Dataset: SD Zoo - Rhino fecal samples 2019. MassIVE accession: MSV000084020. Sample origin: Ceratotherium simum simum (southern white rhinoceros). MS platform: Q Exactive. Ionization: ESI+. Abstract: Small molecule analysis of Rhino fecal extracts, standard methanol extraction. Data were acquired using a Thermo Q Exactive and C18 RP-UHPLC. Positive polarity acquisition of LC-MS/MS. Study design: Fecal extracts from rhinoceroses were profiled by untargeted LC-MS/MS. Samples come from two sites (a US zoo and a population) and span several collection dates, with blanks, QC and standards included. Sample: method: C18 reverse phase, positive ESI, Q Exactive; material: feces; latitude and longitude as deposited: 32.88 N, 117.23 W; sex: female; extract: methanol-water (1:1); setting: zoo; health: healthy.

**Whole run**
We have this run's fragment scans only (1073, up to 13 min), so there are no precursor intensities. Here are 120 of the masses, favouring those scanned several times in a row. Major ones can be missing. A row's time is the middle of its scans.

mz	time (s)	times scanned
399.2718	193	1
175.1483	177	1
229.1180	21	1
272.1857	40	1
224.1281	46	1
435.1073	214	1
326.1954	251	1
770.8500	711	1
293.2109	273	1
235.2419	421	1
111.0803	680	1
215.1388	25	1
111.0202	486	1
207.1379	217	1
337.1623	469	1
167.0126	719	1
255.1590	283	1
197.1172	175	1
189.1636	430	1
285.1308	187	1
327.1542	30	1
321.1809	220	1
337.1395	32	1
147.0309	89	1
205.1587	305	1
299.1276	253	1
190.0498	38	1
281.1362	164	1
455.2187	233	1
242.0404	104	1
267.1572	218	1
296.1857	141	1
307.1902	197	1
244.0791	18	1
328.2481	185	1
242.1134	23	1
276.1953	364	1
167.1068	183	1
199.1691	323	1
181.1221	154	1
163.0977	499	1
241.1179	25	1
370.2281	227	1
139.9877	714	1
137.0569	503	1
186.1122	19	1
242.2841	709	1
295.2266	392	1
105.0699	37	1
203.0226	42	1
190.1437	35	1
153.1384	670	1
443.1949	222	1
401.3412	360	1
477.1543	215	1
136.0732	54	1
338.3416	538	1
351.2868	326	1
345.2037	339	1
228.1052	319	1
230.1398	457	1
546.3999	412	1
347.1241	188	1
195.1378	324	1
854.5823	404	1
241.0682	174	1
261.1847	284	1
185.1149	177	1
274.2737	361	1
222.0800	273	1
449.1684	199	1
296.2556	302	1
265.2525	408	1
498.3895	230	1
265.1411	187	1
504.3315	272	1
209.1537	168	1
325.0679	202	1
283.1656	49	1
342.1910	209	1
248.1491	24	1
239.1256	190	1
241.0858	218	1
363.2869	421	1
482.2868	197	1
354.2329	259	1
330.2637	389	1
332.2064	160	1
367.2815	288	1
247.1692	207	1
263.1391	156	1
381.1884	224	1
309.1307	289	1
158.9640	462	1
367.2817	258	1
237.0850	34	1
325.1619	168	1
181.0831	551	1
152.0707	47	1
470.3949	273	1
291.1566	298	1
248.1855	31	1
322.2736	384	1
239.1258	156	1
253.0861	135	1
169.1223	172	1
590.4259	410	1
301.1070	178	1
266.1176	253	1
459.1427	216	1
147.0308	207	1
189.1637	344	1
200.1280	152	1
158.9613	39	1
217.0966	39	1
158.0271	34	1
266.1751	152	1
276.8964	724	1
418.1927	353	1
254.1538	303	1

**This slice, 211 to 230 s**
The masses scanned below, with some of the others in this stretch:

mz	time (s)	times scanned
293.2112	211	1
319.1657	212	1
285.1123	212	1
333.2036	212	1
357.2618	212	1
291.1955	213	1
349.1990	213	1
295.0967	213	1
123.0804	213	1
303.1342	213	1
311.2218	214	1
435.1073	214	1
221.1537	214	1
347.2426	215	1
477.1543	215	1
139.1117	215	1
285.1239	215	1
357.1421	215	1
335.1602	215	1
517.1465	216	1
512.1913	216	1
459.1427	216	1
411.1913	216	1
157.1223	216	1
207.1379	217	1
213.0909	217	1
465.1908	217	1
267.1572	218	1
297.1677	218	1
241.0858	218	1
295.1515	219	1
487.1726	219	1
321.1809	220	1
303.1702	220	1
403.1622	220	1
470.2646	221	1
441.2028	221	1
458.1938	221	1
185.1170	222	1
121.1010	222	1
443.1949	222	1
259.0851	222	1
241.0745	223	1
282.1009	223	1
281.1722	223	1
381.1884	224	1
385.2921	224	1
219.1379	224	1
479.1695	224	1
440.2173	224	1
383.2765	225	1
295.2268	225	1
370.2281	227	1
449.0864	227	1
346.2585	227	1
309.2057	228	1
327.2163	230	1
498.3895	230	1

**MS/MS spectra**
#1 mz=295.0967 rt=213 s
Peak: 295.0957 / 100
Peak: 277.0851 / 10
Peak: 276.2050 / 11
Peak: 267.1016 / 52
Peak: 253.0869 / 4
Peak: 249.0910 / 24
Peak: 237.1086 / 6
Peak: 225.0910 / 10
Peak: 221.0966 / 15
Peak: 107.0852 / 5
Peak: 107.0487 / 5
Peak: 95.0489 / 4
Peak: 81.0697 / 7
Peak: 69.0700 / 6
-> Composition C18H15O4+; not identified further.
Peak assignments:
295.0957 C18H15O4+ precursor
277.0851 C18H13O3+ (loss of H2O)
267.1016 C17H15O3+ (loss of CO)
253.0869 C16H13O3+ (loss of C2H2O)
249.0910 C17H13O2+ (loss of CH2O2)
225.0910 C15H13O2+ (loss of C3H2O2)
221.0966 C16H13O+ (loss of C2H2O3)
107.0487 C7H7O+
95.0489 C6H7O+
81.0697 C6H9+

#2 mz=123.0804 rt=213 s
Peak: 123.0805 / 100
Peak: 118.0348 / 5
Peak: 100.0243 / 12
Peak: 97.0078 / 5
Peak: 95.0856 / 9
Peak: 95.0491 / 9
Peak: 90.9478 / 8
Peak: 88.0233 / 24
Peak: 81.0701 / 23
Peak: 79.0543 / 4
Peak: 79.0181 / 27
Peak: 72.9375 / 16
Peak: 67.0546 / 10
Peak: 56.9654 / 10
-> C8H11O+; most likely C8H10O as [M+H]+. No structure assigned.

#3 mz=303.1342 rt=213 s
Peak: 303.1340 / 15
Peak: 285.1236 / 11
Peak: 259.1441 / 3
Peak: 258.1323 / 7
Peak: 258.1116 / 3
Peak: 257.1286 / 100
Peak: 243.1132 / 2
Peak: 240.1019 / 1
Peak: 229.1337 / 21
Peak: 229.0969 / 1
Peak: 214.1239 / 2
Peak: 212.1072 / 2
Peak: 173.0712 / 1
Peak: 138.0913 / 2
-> Composition C16H19N2O4+; not identified further.
Peak assignments:
303.1340 C16H19N2O4+ precursor
285.1236 C16H17N2O3+ (loss of H2O)
257.1286 C15H17N2O2+ (loss of CH2O2)
229.1337 C14H17N2O+ (loss of C2H2O3)

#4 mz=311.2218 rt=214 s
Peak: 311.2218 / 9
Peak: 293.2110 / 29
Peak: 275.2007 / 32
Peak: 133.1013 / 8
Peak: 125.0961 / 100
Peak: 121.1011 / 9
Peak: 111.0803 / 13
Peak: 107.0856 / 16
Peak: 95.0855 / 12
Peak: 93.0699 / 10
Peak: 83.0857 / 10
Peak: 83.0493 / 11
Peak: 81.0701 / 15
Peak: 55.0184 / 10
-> Composition C18H31O4+; not identified further. Likely class: Fatty Acyls.
Peak assignments:
311.2218 C18H31O4+ precursor
293.2110 C18H29O3+ (loss of H2O)
275.2007 C18H27O2+ (loss of 2 H2O)
133.1013 C10H13+
125.0961 C8H13O+
121.1011 C9H13+
111.0803 C7H11O+
107.0856 C8H11+
95.0855 C7H11+
93.0699 C7H9+
83.0857 C6H11+
83.0493 C5H7O+
81.0701 C6H9+
55.0184 C3H3O+

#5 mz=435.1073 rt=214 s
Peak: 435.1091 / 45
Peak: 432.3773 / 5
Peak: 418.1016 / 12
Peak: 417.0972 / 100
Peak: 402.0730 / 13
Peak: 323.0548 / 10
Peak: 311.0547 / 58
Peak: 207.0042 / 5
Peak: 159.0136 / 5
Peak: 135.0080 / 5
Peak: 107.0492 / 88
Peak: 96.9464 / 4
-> Composition C24H19O8+; not identified further.
Peak assignments:
435.1091 C24H19O8+ precursor
417.0972 C24H17O7+ (loss of H2O)
402.0730 C23H14O7+•
323.0548 C18H11O6+
311.0547 C17H11O6+
107.0492 C7H7O+

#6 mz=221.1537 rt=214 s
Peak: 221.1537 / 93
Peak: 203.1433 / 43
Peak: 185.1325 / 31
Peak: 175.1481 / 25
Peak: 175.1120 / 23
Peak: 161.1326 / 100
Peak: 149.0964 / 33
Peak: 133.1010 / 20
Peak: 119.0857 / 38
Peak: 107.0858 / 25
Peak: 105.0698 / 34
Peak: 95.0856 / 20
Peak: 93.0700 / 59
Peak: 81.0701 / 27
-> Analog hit: Walleminone | C=C1CC(O)C(O)C(C)C(=O)CC2C1CC2(C)C | [M+H-H2O]+ | delta -14.0157 | -CH2. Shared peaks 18, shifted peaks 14. That gives C14H21O2+. The link is tentative.
Peak assignments:
221.1537 C14H21O2+ precursor
203.1433 C14H19O+ (loss of H2O)
185.1325 C14H17+ (loss of 2 H2O)
175.1481 C13H19+ (loss of CH2O2)
175.1120 C12H15O+ (loss of C2H6O)
161.1326 C12H17+ (loss of C2H4O2)
149.0964 C10H13O+ (loss of C4H8O)
133.1010 C10H13+ (loss of C4H8O2)
119.0857 C9H11+
107.0858 C8H11+
105.0698 C8H9+
95.0856 C7H11+
93.0700 C7H9+
81.0701 C6H9+

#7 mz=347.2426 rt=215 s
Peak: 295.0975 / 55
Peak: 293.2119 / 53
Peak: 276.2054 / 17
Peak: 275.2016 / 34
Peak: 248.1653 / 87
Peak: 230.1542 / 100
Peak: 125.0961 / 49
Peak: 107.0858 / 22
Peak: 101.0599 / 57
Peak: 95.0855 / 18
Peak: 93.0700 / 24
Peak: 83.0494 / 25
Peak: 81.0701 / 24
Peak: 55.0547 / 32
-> Tentative composition C18H35O6+.

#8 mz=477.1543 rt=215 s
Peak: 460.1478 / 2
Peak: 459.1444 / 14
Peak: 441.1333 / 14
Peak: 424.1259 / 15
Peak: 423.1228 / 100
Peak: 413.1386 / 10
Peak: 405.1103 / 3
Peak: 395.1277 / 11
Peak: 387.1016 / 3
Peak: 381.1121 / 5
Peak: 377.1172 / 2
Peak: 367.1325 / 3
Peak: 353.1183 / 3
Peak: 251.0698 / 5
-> C27H25O8+; most likely C27H24O8 as [M+H]+. No structure assigned.
Peak assignments:
459.1444 C27H23O7+ (loss of H2O)
441.1333 C27H21O6+ (loss of 2 H2O)
423.1228 C27H19O5+ (loss of 3 H2O)
413.1386 C26H21O5+ (loss of CH2O2 + H2O)
395.1277 C26H19O4+
381.1121 C25H17O4+
251.0698 C16H11O3+

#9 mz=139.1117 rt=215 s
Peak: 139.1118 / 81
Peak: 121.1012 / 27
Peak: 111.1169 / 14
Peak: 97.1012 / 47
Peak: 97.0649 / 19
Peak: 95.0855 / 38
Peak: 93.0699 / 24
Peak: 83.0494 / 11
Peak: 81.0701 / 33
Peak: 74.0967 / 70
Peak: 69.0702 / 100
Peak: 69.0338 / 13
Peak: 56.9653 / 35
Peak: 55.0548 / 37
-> Composition C9H15O+; not identified further.
Ranked candidates:
Trans,cis-2,6-Nonadienal, CCC=CCCC=CC=O as [M+H]+ (0.10)
4-Hydroxynonenal, CCCCCC(O)C=CC=O as [M+H-H2O]+ (0.05)
2-prop-2-enylcyclohexan-1-one, C=CCC1CCCCC1=O as [M+H]+ (0.03)
something else (0.82)
Peak assignments:
139.1118 C9H15O+ precursor
121.1012 C9H13+ (loss of H2O)
111.1169 C8H15+ (loss of CO)
97.1012 C7H13+ (loss of C2H2O)
97.0649 C6H9O+ (loss of C3H6)
95.0855 C7H11+ (loss of C2H4O)
93.0699 C7H9+ (loss of C2H6O)
83.0494 C5H7O+ (loss of C4H8)
81.0701 C6H9+ (loss of C3H6O)
69.0702 C5H9+ (loss of C4H6O)
69.0338 C4H5O+ (loss of C5H10)
55.0548 C4H7+ (loss of C5H8O)

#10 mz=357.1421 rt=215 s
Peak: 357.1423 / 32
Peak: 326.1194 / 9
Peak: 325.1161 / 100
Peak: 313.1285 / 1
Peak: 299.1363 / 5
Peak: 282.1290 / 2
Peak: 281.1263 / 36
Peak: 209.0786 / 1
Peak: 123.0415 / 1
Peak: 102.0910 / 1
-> C17H22N2NaO5+; most likely C17H22N2O5 as [M+Na]+. No structure assigned. Likely class: Carboxylic acids and derivatives.
Peak assignments:
357.1423 C17H22N2NaO5+ precursor
325.1161 C16H18N2NaO4+ (loss of CH4O)
299.1363 C15H20N2NaO3+ (loss of C2H2O2)
281.1263 C15H18N2NaO2+ (loss of C2H4O3)

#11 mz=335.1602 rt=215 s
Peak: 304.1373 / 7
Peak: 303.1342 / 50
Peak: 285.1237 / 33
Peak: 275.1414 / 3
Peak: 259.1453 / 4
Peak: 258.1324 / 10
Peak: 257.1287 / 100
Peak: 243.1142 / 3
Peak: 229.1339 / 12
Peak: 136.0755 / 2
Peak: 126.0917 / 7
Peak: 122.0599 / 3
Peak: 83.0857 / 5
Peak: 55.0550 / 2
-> Comes out with scan 10, and the two masses fit one molecule, C17H22N2O5, as [M+Na]+ there and [M+H]+ here. That would make the ion C17H23N2O5+.
Peak assignments:
303.1342 C16H19N2O4+ (loss of CH4O)
285.1237 C16H17N2O3+
257.1287 C15H17N2O2+ (loss of C2H6O3)
229.1339 C14H17N2O+
126.0917 C7H12NO+
83.0857 C6H11+

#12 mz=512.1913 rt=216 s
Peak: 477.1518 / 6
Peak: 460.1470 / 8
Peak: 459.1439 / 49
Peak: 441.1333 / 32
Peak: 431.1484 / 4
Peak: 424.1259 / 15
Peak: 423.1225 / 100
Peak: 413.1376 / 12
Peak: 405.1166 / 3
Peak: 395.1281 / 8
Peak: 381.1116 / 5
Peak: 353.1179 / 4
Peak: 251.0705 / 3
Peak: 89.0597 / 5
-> Ranked ion formulas (unconfirmed): C27H30NO9+, score 0.84. Under C27H30NO9+: assigned product ions: 459.1439 C27H23O7+, 441.1333 C27H21O6+, 431.1484 C26H23O6+, 423.1225 C27H19O5+, 413.1376 C26H21O5+, 395.1281 C26H19O4+, 381.1116 C25H17O4+, 353.1179 C24H17O3+, 89.0597 C4H9O2+. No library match.

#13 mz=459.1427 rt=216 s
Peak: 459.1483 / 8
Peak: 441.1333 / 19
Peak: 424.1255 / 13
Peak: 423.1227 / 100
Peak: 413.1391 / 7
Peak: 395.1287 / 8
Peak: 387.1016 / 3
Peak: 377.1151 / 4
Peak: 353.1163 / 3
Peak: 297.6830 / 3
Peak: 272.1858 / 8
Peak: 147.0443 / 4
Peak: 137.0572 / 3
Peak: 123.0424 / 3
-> Elutes with scan 8, and the two masses fit one molecule, C27H24O8, as [M+H]+ there and [M+H-H2O]+ here. The ion is then C27H23O7+.
Peak assignments:
459.1483 C27H23O7+ precursor
441.1333 C27H21O6+ (loss of H2O)
423.1227 C27H19O5+ (loss of 2 H2O)
413.1391 C26H21O5+ (loss of CH2O2)
395.1287 C26H19O4+ (loss of CH2O2 + H2O)

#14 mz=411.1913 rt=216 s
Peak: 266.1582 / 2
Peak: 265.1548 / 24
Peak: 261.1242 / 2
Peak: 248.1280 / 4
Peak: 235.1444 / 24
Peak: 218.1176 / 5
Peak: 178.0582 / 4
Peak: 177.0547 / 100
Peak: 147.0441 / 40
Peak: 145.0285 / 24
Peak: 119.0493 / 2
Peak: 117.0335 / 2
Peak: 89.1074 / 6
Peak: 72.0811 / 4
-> Likely COc1cc(C=CC(=O)NCCCCNC(=O)C=Cc2ccc(O)cc2)ccc1O (C23H26N2O5, [M+H]+). Likely class: Cinnamic acids and derivatives.
Ranked candidates for C23H26N2O5 [M+H]+:
COc1cc(C=CC(=O)NCCCCNC(=O)C=Cc2ccc(O)cc2)ccc1O (0.72)
Coumaroyl feruloylputrescine, COc1cc(C=CC(=O)N(CCCCN)C(=O)C=Cc2ccc(O)cc2)ccc1O (0.04)
something else (0.24)
Peak assignments:
265.1548 C14H21N2O3+
235.1444 C13H19N2O2+ (piece *NCCCCNC(=O)C=Cc1ccc(O)cc1)
218.1176 C13H16NO2+ (piece *CCCCNC(=O)C=Cc1ccc(O)cc1)
177.0547 C10H9O3+ feruloyl acylium
147.0441 C9H7O2+ coumaroyl acylium
145.0285 C9H5O2+
89.1074 C4H13N2+
72.0811 C4H10N+

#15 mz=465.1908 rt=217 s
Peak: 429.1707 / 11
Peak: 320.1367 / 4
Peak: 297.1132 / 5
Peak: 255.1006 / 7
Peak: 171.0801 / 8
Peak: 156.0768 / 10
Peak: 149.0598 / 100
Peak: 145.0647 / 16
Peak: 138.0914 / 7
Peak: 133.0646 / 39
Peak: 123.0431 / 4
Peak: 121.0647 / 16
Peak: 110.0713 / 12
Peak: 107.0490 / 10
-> Tentative composition C27H29O7+.
Peak assignments:
429.1707 C27H25O5+ (loss of 2 H2O)
297.1132 C18H17O4+
255.1006 C16H15O3+
171.0801 C12H11O+
149.0598 C9H9O2+
145.0647 C10H9O+
133.0646 C9H9O+
121.0647 C8H9O+
107.0490 C7H7O+

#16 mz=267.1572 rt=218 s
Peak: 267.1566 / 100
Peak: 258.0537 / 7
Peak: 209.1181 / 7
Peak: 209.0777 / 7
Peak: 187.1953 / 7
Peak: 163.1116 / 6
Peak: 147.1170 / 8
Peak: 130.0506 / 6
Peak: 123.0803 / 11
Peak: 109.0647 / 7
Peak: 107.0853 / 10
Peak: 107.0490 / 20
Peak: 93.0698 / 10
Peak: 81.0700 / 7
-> By mass alone: 163.1116 C11H15O+, 147.1170 C11H15+, 123.0803 C8H11O+, 109.0647 C7H9O+, 107.0853 C8H11+, 107.0490 C7H7O+, 93.0698 C7H9+, 81.0700 C6H9+. No formula scored well. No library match.

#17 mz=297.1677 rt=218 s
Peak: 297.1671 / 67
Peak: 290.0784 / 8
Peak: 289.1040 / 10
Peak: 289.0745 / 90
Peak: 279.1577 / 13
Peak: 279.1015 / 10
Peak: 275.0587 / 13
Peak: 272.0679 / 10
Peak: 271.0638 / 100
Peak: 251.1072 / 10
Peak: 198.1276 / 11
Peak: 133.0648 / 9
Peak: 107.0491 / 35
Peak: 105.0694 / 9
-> Precursor loses H2O to 279.1577. By mass alone: 107.0491 C7H7O+, 105.0694 C8H9+. No formula scored well. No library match.

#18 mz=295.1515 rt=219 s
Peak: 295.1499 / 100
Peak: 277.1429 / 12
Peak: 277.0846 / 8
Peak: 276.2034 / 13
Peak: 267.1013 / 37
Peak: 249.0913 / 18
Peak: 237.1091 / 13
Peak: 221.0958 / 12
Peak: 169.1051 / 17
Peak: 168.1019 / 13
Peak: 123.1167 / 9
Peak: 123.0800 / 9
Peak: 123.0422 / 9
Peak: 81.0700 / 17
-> By mass alone: 123.1167 C9H15+, 123.0800 C8H11O+, 81.0700 C6H9+. No formula scored well. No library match.

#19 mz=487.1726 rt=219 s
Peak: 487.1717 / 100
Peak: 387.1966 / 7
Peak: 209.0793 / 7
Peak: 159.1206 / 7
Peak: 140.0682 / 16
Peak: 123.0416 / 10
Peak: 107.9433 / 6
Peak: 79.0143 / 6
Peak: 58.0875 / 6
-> Tentative composition C27H28NaO7+. Another ion of the same compound would help confirm this.

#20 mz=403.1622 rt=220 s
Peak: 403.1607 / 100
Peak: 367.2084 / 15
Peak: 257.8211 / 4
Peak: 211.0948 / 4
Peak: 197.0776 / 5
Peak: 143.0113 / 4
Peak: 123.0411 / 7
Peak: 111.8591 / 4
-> Tentative composition C22H24N2NaO4+. This scan alone may not settle the call.

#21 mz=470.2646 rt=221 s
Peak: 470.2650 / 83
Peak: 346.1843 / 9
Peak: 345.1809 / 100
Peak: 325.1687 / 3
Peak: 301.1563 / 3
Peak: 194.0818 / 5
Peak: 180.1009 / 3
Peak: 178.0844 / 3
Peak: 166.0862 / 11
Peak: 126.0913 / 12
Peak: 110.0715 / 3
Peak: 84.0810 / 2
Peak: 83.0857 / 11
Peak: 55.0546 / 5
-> Tentative composition C26H36N3O5+. May be an in-source fragment.
Peak assignments:
470.2650 C26H36N3O5+ precursor
345.1809 C19H25N2O4+
194.0818 C10H12NO3+
166.0862 C9H12NO2+
126.0913 C7H12NO+
83.0857 C6H11+
55.0546 C4H7+

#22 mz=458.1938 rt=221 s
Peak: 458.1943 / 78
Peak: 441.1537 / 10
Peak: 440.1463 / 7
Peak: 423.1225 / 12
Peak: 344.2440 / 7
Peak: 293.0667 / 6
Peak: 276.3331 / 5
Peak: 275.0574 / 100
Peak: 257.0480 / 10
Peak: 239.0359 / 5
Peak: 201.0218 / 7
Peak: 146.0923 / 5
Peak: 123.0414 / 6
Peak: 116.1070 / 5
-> By mass alone: 146.0923 C5H12N3O2+, 116.1070 C6H14NO+. No formula scored well. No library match.

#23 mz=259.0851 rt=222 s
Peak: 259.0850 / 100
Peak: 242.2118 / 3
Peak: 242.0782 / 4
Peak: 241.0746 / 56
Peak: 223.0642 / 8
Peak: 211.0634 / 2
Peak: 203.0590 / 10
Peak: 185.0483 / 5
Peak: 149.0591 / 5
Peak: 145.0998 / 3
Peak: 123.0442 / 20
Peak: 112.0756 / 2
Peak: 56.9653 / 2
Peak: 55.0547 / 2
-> Reads as metal adduct ion.

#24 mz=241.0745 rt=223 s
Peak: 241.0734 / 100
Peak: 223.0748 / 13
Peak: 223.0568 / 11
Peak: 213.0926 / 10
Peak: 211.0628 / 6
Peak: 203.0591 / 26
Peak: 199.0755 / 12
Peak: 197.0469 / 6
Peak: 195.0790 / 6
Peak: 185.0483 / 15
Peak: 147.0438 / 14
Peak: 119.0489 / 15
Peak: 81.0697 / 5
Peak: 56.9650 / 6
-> Likely calcium adduct ion: CaC7H20NO3Cl+.

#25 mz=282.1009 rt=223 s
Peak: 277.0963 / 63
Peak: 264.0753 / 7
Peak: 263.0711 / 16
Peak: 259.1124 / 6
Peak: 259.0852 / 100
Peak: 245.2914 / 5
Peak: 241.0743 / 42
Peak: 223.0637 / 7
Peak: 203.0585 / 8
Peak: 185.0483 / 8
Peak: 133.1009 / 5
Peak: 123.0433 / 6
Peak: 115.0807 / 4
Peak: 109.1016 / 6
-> Reads as metal adduct ion.

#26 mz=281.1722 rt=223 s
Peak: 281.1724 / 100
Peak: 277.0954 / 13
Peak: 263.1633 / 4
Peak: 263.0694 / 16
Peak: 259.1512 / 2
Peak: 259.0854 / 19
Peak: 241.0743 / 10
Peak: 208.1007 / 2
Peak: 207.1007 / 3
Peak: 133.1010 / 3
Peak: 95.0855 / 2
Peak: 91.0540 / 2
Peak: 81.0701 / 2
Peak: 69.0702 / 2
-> By mass alone: 95.0855 C7H11+, 81.0701 C6H9+, 69.0702 C5H9+. No formula scored well. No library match.

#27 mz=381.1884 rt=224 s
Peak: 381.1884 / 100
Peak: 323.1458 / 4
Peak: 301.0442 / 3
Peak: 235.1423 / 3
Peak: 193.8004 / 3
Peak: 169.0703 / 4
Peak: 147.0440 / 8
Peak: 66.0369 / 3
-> Tentative composition C18H30NaO7+. This scan alone may not settle the call.
Peak assignments:
381.1884 C18H30NaO7+ precursor
323.1458 C15H24NaO6+ (loss of C3H6O)
169.0703 C5H13O6+
147.0440 C9H7O2+

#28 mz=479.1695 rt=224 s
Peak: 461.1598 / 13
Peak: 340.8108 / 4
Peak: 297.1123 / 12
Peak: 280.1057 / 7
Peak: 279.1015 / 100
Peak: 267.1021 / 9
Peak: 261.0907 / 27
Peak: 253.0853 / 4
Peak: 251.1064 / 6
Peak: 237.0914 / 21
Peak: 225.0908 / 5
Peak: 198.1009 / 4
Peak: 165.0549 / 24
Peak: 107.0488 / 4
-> Tentative composition C27H27O8+.
Peak assignments:
461.1598 C27H25O7+ (loss of H2O)
297.1123 C18H17O4+
279.1015 C18H15O3+
267.1021 C17H15O3+
261.0907 C18H13O2+
253.0853 C16H13O3+
251.1064 C17H15O2+
237.0914 C16H13O2+
225.0908 C15H13O2+
165.0549 C9H9O3+
107.0488 C7H7O+

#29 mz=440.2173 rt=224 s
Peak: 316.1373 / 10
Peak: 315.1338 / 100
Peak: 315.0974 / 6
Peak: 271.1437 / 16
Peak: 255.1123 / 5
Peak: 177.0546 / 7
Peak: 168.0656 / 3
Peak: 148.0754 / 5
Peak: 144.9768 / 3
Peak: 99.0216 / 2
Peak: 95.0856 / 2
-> Tentative composition C24H30N3O5+. This scan alone may not settle the call.
Peak assignments:
315.1338 C17H19N2O4+
315.0974 C16H15N2O5+
271.1437 C16H19N2O2+
255.1123 C15H15N2O2+
177.0546 C10H9O3+
148.0754 C9H10NO+

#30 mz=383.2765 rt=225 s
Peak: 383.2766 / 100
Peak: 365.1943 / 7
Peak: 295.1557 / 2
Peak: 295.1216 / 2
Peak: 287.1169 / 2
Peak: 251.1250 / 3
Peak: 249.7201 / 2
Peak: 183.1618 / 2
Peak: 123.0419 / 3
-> Tentative composition C20H40NaO5+. This scan alone may not settle the call.

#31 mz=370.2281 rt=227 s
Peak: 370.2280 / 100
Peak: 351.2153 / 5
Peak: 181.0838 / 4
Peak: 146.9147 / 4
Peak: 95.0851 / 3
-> Tentative composition C18H34NaO6+. What was isolated is the M+1 isotope of that ion.

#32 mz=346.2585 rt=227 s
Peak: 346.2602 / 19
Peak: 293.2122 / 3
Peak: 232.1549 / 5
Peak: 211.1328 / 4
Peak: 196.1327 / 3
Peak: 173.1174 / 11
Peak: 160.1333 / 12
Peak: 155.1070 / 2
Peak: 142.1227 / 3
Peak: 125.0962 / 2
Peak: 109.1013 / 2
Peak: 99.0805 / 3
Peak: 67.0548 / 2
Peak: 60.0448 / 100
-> Tentative composition C18H36NO5+. This scan alone may not settle the call.
Peak assignments:
346.2602 C18H36NO5+ precursor
232.1549 C11H22NO4+
173.1174 C9H17O3+
160.1333 C8H18NO2+
60.0448 C2H6NO+

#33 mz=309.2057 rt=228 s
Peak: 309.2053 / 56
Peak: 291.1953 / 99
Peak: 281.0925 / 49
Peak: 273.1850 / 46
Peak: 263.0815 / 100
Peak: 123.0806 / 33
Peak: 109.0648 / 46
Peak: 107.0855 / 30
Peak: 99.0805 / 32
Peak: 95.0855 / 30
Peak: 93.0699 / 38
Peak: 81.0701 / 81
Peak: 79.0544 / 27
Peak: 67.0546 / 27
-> Composition C18H29O4+; not identified further.
Peak assignments:
309.2053 C18H29O4+ precursor
291.1953 C18H27O3+ (loss of H2O)
273.1850 C18H25O2+ (loss of 2 H2O)
123.0806 C8H11O+
109.0648 C7H9O+
107.0855 C8H11+
99.0805 C6H11O+
95.0855 C7H11+
93.0699 C7H9+
81.0701 C6H9+
79.0544 C6H7+
67.0546 C5H7+

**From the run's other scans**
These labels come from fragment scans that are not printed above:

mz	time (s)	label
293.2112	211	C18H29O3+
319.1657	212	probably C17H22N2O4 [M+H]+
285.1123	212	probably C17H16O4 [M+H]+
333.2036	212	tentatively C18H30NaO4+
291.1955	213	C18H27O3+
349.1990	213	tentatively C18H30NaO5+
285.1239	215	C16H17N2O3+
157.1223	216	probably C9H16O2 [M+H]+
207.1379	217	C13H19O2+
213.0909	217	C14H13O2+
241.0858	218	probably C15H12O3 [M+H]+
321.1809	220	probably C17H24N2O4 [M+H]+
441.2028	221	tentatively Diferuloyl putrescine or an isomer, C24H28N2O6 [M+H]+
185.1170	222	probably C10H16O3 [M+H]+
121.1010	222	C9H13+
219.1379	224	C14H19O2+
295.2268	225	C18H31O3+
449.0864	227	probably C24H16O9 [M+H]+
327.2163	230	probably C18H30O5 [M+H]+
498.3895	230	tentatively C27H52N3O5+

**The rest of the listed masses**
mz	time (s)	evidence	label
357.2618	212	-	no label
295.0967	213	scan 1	C18H15O4+
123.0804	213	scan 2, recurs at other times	probably C8H10O [M+H]+ (perhaps background, or a peak's tail)
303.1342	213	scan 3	C16H19N2O4+
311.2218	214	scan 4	C18H31O4+
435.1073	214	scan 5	C24H19O8+
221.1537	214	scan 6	C14H21O2+
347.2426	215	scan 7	tentatively C18H35O6+
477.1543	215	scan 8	probably C27H24O8 [M+H]+
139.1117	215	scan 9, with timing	probably [M+H-H2O]+ of the molecule that gives 157.1223 (C9H16O2)
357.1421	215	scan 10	probably C17H22N2O5 [M+Na]+
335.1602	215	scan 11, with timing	probably [M+H]+ of the molecule that gives 357.1421 (C17H22N2O5)
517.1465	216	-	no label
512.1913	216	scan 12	no label
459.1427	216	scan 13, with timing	probably [M+H-H2O]+ of the molecule that gives 477.1543 (C27H24O8)
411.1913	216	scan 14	likely COc1cc(C=CC(=O)NCCCCNC(=O)C=Cc2ccc(O)cc2)ccc1O, C23H26N2O5 [M+H]+
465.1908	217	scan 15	tentatively C27H29O7+
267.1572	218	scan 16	no label
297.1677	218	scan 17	no label
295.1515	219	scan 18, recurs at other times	no label (perhaps background, or a peak's tail)
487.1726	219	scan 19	tentatively C27H28NaO7+
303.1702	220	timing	probably [M+H-H2O]+ of the molecule that gives 321.1809 (C17H24N2O4)
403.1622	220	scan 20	tentatively C22H24N2NaO4+
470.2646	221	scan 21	tentatively C26H36N3O5+
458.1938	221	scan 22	no label
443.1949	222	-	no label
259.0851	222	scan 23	probably a metal adduct ion
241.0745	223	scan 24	probably a calcium adduct ion
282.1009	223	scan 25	probably a metal adduct ion
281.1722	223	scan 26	no label
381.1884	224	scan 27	tentatively C18H30NaO7+
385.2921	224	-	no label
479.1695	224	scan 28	tentatively C27H27O8+
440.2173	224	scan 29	tentatively C24H30N3O5+
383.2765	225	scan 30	tentatively C20H40NaO5+
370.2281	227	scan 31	perhaps an isotope peak of C18H34NaO6+
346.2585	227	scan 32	tentatively C18H36NO5+
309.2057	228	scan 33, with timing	probably [M+H-H2O]+ of the molecule that gives 327.2163 (C18H30O5)

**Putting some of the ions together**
- At 215 s, 2 masses probably come from one molecule, C27H24O8: 477.1543 [M+H]+ and 459.1427 [M+H-H2O]+.
- At 215 s, 2 masses probably come from one molecule, C17H22N2O5: 357.1421 [M+Na]+ and 335.1602 [M+H]+.
- At 216 s, 2 masses probably come from one molecule, C9H16O2: 157.1223 [M+H]+ and 139.1117 [M+H-H2O]+.
- At 220 s, 2 masses probably come from one molecule, C17H24N2O4: 321.1809 [M+H]+ and 303.1702 [M+H-H2O]+.
- At 230 s, 2 masses probably come from one molecule, C18H30O5: 327.2163 [M+H]+ and 309.2057 [M+H-H2O]+.